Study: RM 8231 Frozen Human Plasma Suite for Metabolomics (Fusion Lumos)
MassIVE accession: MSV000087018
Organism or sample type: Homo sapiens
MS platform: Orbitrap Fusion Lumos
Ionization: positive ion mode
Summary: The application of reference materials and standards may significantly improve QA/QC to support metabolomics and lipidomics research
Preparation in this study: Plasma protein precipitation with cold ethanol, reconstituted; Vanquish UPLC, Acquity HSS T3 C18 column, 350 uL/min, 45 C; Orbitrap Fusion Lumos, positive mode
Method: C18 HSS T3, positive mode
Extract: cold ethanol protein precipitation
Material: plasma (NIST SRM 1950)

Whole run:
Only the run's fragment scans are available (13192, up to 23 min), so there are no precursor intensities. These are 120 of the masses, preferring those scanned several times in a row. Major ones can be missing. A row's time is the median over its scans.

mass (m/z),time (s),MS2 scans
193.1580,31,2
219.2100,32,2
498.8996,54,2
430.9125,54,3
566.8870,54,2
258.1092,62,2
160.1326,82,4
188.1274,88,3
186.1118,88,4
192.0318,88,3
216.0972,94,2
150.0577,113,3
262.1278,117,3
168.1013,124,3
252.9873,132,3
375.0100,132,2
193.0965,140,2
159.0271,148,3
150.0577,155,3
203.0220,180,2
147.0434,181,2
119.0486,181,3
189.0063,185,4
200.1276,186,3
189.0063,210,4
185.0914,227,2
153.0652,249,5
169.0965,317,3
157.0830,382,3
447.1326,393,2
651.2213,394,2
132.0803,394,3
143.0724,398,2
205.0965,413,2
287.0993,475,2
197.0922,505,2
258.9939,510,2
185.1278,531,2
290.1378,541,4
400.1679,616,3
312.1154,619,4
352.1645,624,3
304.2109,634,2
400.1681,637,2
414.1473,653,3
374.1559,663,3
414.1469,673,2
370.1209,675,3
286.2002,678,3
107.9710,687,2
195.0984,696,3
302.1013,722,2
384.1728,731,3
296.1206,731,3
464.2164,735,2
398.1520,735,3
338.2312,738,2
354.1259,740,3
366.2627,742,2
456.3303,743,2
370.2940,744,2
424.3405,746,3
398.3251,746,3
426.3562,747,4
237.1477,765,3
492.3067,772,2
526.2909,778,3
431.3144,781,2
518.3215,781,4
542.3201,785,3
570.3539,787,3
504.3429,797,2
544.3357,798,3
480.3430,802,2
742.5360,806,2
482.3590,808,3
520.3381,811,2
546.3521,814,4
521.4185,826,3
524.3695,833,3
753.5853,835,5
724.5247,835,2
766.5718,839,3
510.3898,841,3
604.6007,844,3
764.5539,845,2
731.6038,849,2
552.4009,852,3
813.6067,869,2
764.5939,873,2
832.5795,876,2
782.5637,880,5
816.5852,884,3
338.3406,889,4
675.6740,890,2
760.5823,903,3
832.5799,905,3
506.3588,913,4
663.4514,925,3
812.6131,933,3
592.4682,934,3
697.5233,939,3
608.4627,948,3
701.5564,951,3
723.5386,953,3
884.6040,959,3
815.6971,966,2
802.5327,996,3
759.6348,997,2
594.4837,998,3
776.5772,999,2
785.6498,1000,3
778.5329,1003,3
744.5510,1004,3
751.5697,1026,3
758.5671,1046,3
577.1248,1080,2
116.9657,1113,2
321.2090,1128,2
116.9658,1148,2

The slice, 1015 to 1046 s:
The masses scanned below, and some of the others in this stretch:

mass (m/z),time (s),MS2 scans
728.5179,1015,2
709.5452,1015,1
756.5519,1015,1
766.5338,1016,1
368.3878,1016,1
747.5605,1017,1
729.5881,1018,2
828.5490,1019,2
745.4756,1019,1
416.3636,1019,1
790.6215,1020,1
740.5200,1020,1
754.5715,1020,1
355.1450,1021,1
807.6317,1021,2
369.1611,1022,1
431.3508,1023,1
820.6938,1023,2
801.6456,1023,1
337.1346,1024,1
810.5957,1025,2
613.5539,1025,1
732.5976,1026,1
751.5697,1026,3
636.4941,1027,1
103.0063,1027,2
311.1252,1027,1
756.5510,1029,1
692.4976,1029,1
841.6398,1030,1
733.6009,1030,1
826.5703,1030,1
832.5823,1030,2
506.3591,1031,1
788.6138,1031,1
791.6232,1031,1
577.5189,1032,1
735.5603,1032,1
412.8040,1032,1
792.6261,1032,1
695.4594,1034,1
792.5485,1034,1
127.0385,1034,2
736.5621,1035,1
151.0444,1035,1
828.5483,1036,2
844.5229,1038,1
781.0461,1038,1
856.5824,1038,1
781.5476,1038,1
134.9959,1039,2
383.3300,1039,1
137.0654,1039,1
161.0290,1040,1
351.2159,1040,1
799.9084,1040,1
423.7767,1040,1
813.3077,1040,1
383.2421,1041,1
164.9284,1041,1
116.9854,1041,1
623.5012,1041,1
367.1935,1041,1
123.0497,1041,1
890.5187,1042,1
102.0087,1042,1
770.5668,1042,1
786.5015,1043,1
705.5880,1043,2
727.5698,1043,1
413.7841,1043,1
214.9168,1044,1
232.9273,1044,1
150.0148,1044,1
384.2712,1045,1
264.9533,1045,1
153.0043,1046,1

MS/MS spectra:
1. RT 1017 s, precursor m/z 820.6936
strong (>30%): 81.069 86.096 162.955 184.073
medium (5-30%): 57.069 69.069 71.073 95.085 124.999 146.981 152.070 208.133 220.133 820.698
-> Low-mass fragments fit 152.070 C8H10NO2+, 95.085 C7H11+, 86.096 C5H12N+, 81.069 C6H9+, 69.069 C5H9+, 57.069 C4H9+. Formula: undetermined. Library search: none.

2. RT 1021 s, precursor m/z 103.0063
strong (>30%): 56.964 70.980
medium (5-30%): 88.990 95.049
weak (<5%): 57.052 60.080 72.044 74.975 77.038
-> Probably not a sample metabolite as such: calcium adduct ion, CaC2H7O2+.

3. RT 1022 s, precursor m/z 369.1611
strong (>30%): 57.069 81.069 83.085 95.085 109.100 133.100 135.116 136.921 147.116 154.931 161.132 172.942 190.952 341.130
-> Neutral losses: C2H4 to 341.130. Low-mass fragments fit 161.132 C12H17+, 147.116 C11H15+, 135.116 C10H15+, 133.100 C10H13+, 109.100 C8H13+, 95.085 C7H11+, 83.085 C6H11+, 81.069 C6H9+, 57.069 C4H9+. Formula: undetermined. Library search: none.

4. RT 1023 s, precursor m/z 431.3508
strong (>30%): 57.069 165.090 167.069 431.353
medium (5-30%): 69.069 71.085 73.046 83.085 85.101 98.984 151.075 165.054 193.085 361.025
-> Tentative composition C28H47O3+.
Structure candidates for C28H46O3 [M+H]+, most likely first:
CC(=CCC1=C(O)C(C)=C(C)C(=O)C1=O)CCCC(C)CCCC(C)CCCC(C)C (9%)
CC1=C(C)C2=C(CCC(C)(CCCC(C)CCCC(C)CCCC(C)C)O2)C(=O)C1=O (7%)
COC1=C(CC=C(C)CCCC(C)CCCC(C)CCCC(C)C)C(=O)C(C)=CC1=O (4%)
Cc1c(O)cc2c(c1C)OC(C)(CCCC(C)CCCC(C)CCCC(C)C)CC2=O (3%)
none of these (77%)
Annotated peaks:
431.353: C28H47O3+ (precursor)
193.085: C11H13O3+
167.069: C9H11O3+
165.090: C10H13O2+
165.054: C9H9O3+
151.075: C9H11O2+
85.101: C6H13+
83.085: C6H11+
71.085: C5H11+
69.069: C5H9+
57.069: C4H9+

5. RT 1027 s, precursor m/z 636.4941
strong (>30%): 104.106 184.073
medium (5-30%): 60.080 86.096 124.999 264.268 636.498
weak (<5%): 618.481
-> Tentatively the lipid LPC 26:0 (C34H70NO7P, [M+H]+).
Annotated peaks:
636.498: C34H71NO7P+ (precursor)
184.073: C5H15NO4P+
124.999: C2H6O4P+
104.106: C5H14NO+
86.096: C5H12N+
60.080: C3H10N+

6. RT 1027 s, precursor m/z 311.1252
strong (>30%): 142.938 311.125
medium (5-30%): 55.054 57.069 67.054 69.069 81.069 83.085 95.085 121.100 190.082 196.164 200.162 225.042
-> Tentative composition C14H28ClOS2+. This scan alone may not settle the call.
Annotated peaks:
311.125: C14H28ClOS2+ (precursor)
142.938: C2H4ClOS2+ (loss of C12H24)
121.100: C9H13+
95.085: C7H11+
83.085: C6H11+
81.069: C6H9+
69.069: C5H9+
67.054: C5H7+
57.069: C4H9+
55.054: C4H7+

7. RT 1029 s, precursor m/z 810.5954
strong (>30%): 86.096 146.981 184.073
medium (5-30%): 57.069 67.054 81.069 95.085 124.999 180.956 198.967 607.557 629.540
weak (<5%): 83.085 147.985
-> Likely formula C46H84NO8P ([M+H]+, ion C46H85NO8P+). Class: Glycerophospholipids.
Annotated peaks:
184.073: C5H15NO4P+
124.999: C2H6O4P+
95.085: C7H11+
86.096: C5H12N+
83.085: C6H11+
81.069: C6H9+
67.054: C5H7+
57.069: C4H9+

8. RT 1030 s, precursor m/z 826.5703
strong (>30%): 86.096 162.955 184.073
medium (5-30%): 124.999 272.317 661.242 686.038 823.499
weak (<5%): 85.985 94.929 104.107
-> Likely the lipid PC 36:1 (C44H86NO8P, [M+K]+). This ion alone may not settle the call.
Annotated peaks:
162.955: C2H5KO4P+
104.107: C5H14NO+
86.096: C5H12N+

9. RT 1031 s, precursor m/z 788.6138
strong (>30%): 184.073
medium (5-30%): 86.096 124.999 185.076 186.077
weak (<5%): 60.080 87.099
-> Elutes with scan 8, and the two masses fit one molecule, C44H86NO8P, as [M+K]+ there and [M+H]+ here. PC 36:1, C44H86NO8P, [M+H]+; phosphatidylcholine by its class-specific fragments. Only the total of carbons and double bonds is known.
Annotated peaks:
184.073: C5H15NO4P+
124.999: C2H6O4P+
86.096: C5H12N+

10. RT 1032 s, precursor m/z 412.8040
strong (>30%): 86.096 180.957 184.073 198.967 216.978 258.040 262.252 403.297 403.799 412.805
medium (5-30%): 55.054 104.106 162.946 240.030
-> Low-mass fragments fit 104.106 C5H14NO+, 86.096 C5H12N+, 55.054 C4H7+. Formula: undetermined. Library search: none.

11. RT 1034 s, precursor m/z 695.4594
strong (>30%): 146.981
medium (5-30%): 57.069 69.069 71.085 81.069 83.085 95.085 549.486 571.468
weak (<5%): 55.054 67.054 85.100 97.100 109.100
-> Low-mass fragments fit 95.085 C7H11+, 83.085 C6H11+, 81.069 C6H9+, 71.085 C5H11+, 69.069 C5H9+, 57.069 C4H9+. Tentative formulas, best first: C37H69NaO8P+, score 0.32. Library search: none.

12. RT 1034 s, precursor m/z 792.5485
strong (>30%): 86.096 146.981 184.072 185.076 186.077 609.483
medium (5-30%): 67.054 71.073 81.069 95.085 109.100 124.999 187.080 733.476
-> Tentative composition C43H80NNaO8P+.
Annotated peaks:
609.483: C40H65O4+
146.981: C2H5NaO4P+
109.100: C8H13+
95.085: C7H11+
86.096: C5H12N+
81.069: C6H9+
67.054: C5H7+

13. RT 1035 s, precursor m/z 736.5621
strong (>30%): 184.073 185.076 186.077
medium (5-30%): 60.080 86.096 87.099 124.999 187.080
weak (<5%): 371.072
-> Low-mass fragments fit 86.096 C5H12N+, 60.080 C3H10N+. Formula: undetermined. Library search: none.

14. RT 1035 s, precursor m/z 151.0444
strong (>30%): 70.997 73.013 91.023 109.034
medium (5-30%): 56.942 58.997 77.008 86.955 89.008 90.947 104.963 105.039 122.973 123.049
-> Neutral losses: CO to 123.049, C2H2O to 109.034, CH2O2 to 105.039, C2H4O2 to 91.023. Formula: undetermined. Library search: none.

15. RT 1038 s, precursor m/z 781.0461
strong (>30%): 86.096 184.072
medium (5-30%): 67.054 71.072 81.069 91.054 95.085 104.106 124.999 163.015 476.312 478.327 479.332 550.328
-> Low-mass fragments fit 104.106 C5H14NO+, 95.085 C7H11+, 91.054 C7H7+, 86.096 C5H12N+, 81.069 C6H9+, 67.054 C5H7+. Formula: undetermined. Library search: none.

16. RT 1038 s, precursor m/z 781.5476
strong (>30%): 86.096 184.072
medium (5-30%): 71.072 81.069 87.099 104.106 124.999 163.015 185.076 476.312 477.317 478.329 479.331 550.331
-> Low-mass fragments fit 104.106 C5H14NO+, 86.096 C5H12N+, 81.069 C6H9+. Formula: undetermined. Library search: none.

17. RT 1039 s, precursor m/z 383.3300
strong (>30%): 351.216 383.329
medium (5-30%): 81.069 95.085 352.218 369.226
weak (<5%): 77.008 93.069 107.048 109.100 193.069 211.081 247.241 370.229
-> Composition C27H43O+; not identified further. This scan alone may not settle the call. Some main peaks are unassigned, so the spectrum may be mixed.

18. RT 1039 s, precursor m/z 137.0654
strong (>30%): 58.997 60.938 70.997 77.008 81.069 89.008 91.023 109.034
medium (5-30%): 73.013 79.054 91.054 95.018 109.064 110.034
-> Neutral losses: C2H4 to 109.034, C3H6 to 95.018, C2H6O to 91.023. Formula: undetermined. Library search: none.

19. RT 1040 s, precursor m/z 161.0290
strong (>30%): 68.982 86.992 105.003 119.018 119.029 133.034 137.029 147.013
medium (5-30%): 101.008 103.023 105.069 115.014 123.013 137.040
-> Neutral losses: CO to 133.034, C2H2O to 119.018, C2H4O2 to 101.008. Formula: undetermined. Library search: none.

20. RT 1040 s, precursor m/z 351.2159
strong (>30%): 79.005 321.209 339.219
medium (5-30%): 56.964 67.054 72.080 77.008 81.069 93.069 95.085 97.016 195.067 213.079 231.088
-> Low-mass fragments fit 95.085 C7H11+, 93.069 C7H9+, 81.069 C6H9+, 72.080 C4H10N+, 67.054 C5H7+. Formula: undetermined. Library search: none.

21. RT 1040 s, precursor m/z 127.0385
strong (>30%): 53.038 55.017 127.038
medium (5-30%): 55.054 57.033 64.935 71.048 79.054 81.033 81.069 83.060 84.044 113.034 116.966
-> Composition C6H7O3+; not identified further.
Annotated peaks:
127.038: C6H7O3+ (precursor)
81.033: C5H5O+ (loss of CH2O2)
71.048: C4H7O+ (loss of C2O2)
57.033: C3H5O+ (loss of C3H2O2)
55.054: C4H7+ (loss of C2O3)
55.017: C3H3O+ (loss of C3H4O2)
53.038: C4H5+ (loss of C2H2O3)

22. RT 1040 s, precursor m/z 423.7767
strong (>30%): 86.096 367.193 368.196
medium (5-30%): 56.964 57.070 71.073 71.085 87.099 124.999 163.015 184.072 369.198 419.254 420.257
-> Low-mass fragments fit 86.096 C5H12N+, 71.085 C5H11+, 57.070 C4H9+. Formula: undetermined. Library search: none.

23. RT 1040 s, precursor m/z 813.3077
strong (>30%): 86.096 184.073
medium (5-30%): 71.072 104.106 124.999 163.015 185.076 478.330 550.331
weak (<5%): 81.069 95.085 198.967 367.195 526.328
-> Low-mass fragments fit 104.106 C5H14NO+, 86.096 C5H12N+. Formula: undetermined. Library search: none.

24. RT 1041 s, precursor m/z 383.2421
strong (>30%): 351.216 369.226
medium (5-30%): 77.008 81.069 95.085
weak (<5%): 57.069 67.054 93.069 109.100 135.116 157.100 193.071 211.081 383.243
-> Neutral losses: CH4O to 351.216. Low-mass fragments fit 95.085 C7H11+, 81.069 C6H9+. Formula: undetermined. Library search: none.

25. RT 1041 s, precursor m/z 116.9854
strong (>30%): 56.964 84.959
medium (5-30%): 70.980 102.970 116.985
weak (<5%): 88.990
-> Likely inorganic or metal-containing ion.

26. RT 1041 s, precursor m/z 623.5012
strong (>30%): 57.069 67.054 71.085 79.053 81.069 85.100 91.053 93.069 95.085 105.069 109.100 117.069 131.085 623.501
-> Tentative composition C41H67O4+.
Annotated peaks:
623.501: C41H67O4+ (precursor)
131.085: C10H11+
117.069: C9H9+
109.100: C8H13+
105.069: C8H9+
95.085: C7H11+
93.069: C7H9+
91.053: C7H7+
85.100: C6H13+
81.069: C6H9+
79.053: C6H7+
71.085: C5H11+
67.054: C5H7+
57.069: C4H9+

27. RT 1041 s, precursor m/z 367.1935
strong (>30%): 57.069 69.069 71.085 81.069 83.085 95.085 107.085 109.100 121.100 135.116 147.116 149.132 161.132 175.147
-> Low-mass fragments fit 161.132 C12H17+, 149.132 C11H17+, 147.116 C11H15+, 135.116 C10H15+, 121.100 C9H13+, 109.100 C8H13+, 107.085 C8H11+, 95.085 C7H11+, 83.085 C6H11+, 81.069 C6H9+, 71.085 C5H11+, 69.069 C5H9+, 57.069 C4H9+. Tentative formulas, best first: C20H31O4S+, score 0.36. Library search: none.

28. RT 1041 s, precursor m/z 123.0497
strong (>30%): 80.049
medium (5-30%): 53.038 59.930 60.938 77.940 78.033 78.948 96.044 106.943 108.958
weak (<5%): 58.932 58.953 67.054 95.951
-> Formula: undetermined. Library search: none.

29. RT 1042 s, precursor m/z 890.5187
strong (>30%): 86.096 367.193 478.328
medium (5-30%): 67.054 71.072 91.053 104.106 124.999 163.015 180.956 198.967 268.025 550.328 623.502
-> Low-mass fragments fit 104.106 C5H14NO+, 91.053 C7H7+, 86.096 C5H12N+, 67.054 C5H7+. Formula: undetermined. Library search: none.

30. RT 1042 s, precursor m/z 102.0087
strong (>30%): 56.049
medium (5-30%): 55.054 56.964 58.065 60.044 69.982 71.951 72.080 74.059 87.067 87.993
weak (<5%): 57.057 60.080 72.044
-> Neutral losses: CH4O to 69.982. Formula: undetermined. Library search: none.

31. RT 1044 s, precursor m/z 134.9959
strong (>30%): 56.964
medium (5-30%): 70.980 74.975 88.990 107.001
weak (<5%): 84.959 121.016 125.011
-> Probably not a sample metabolite as such: calcium adduct ion, CaC2H7O4+.

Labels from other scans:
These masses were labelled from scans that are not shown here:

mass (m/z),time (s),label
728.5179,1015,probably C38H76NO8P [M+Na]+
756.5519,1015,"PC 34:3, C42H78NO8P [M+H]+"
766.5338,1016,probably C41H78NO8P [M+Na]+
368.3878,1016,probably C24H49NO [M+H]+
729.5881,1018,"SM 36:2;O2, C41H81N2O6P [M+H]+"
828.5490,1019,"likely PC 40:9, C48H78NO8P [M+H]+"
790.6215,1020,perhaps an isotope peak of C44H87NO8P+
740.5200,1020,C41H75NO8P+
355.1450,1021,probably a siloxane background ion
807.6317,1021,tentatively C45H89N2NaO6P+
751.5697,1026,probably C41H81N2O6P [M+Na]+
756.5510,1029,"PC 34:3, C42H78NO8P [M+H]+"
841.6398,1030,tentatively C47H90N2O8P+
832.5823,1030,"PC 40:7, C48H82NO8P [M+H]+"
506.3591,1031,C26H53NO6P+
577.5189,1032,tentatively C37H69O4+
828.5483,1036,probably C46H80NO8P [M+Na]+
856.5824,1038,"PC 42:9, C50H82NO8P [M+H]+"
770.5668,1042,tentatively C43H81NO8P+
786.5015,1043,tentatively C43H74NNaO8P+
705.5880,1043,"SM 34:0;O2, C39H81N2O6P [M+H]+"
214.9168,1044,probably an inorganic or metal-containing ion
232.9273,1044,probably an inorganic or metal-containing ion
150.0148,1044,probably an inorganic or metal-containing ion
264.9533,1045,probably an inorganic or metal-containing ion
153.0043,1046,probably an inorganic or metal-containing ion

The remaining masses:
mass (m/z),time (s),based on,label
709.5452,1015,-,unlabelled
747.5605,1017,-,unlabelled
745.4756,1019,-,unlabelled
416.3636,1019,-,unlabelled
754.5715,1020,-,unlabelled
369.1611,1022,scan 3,unlabelled
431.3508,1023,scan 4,tentatively C28H47O3+
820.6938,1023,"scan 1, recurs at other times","unlabelled (perhaps background, or a peak's tail)"
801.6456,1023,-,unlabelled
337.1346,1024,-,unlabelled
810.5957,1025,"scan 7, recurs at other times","probably C46H84NO8P [M+H]+ (perhaps background, or a peak's tail)"
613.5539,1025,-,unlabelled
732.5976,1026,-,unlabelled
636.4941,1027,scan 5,"tentatively LPC 26:0, C34H70NO7P [M+H]+"
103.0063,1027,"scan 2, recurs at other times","probably a calcium adduct ion (perhaps background, or a peak's tail)"
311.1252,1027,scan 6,tentatively C14H28ClOS2+
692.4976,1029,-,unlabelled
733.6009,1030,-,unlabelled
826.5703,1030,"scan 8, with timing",probably [M+K]+ of the molecule that gives 788.6138 (PC 36:1)
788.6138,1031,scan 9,"PC 36:1, C44H86NO8P [M+H]+"
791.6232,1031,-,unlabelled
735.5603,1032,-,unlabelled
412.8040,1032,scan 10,unlabelled
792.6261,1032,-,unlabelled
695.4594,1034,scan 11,unlabelled
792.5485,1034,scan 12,tentatively C43H80NNaO8P+
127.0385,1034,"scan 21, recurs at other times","C6H7O3+ (perhaps background, or a peak's tail)"
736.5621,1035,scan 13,unlabelled
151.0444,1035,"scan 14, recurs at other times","unlabelled (perhaps background, or a peak's tail)"
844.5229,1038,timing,probably [M+K]+ of the molecule that gives 828.5483 (C46H80NO8P)
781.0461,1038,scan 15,unlabelled
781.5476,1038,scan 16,unlabelled
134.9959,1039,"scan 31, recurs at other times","probably a calcium adduct ion (perhaps background, or a peak's tail)"
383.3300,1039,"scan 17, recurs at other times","probably C27H43O+ (the spectrum may be mixed) (perhaps background, or a peak's tail)"
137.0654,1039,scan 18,unlabelled
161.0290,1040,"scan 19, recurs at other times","unlabelled (perhaps background, or a peak's tail)"
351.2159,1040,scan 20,unlabelled
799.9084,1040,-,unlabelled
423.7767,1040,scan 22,unlabelled
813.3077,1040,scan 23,unlabelled
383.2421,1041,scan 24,unlabelled
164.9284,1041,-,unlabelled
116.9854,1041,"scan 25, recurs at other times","probably an inorganic or metal-containing ion (perhaps background, or a peak's tail)"
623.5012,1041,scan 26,tentatively C41H67O4+
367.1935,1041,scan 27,unlabelled
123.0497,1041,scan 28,unlabelled
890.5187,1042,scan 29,unlabelled
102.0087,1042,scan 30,unlabelled
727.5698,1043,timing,probably [M+Na]+ of the molecule that gives 705.5880 (SM 34:0;O2)
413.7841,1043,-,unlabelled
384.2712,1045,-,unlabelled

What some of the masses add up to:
- At 1031 s, 2 masses probably come from one molecule, PC 36:1 (C44H86NO8P): 788.6138 [M+H]+ and 826.5703 [M+K]+.
- At 1036 s, 2 masses probably come from one molecule, C46H80NO8P: 828.5483 [M+Na]+ and 844.5229 [M+K]+.
- At 1043 s, 2 masses probably come from one molecule, SM 34:0;O2 (C39H81N2O6P): 705.5880 [M+H]+ and 727.5698 [M+Na]+.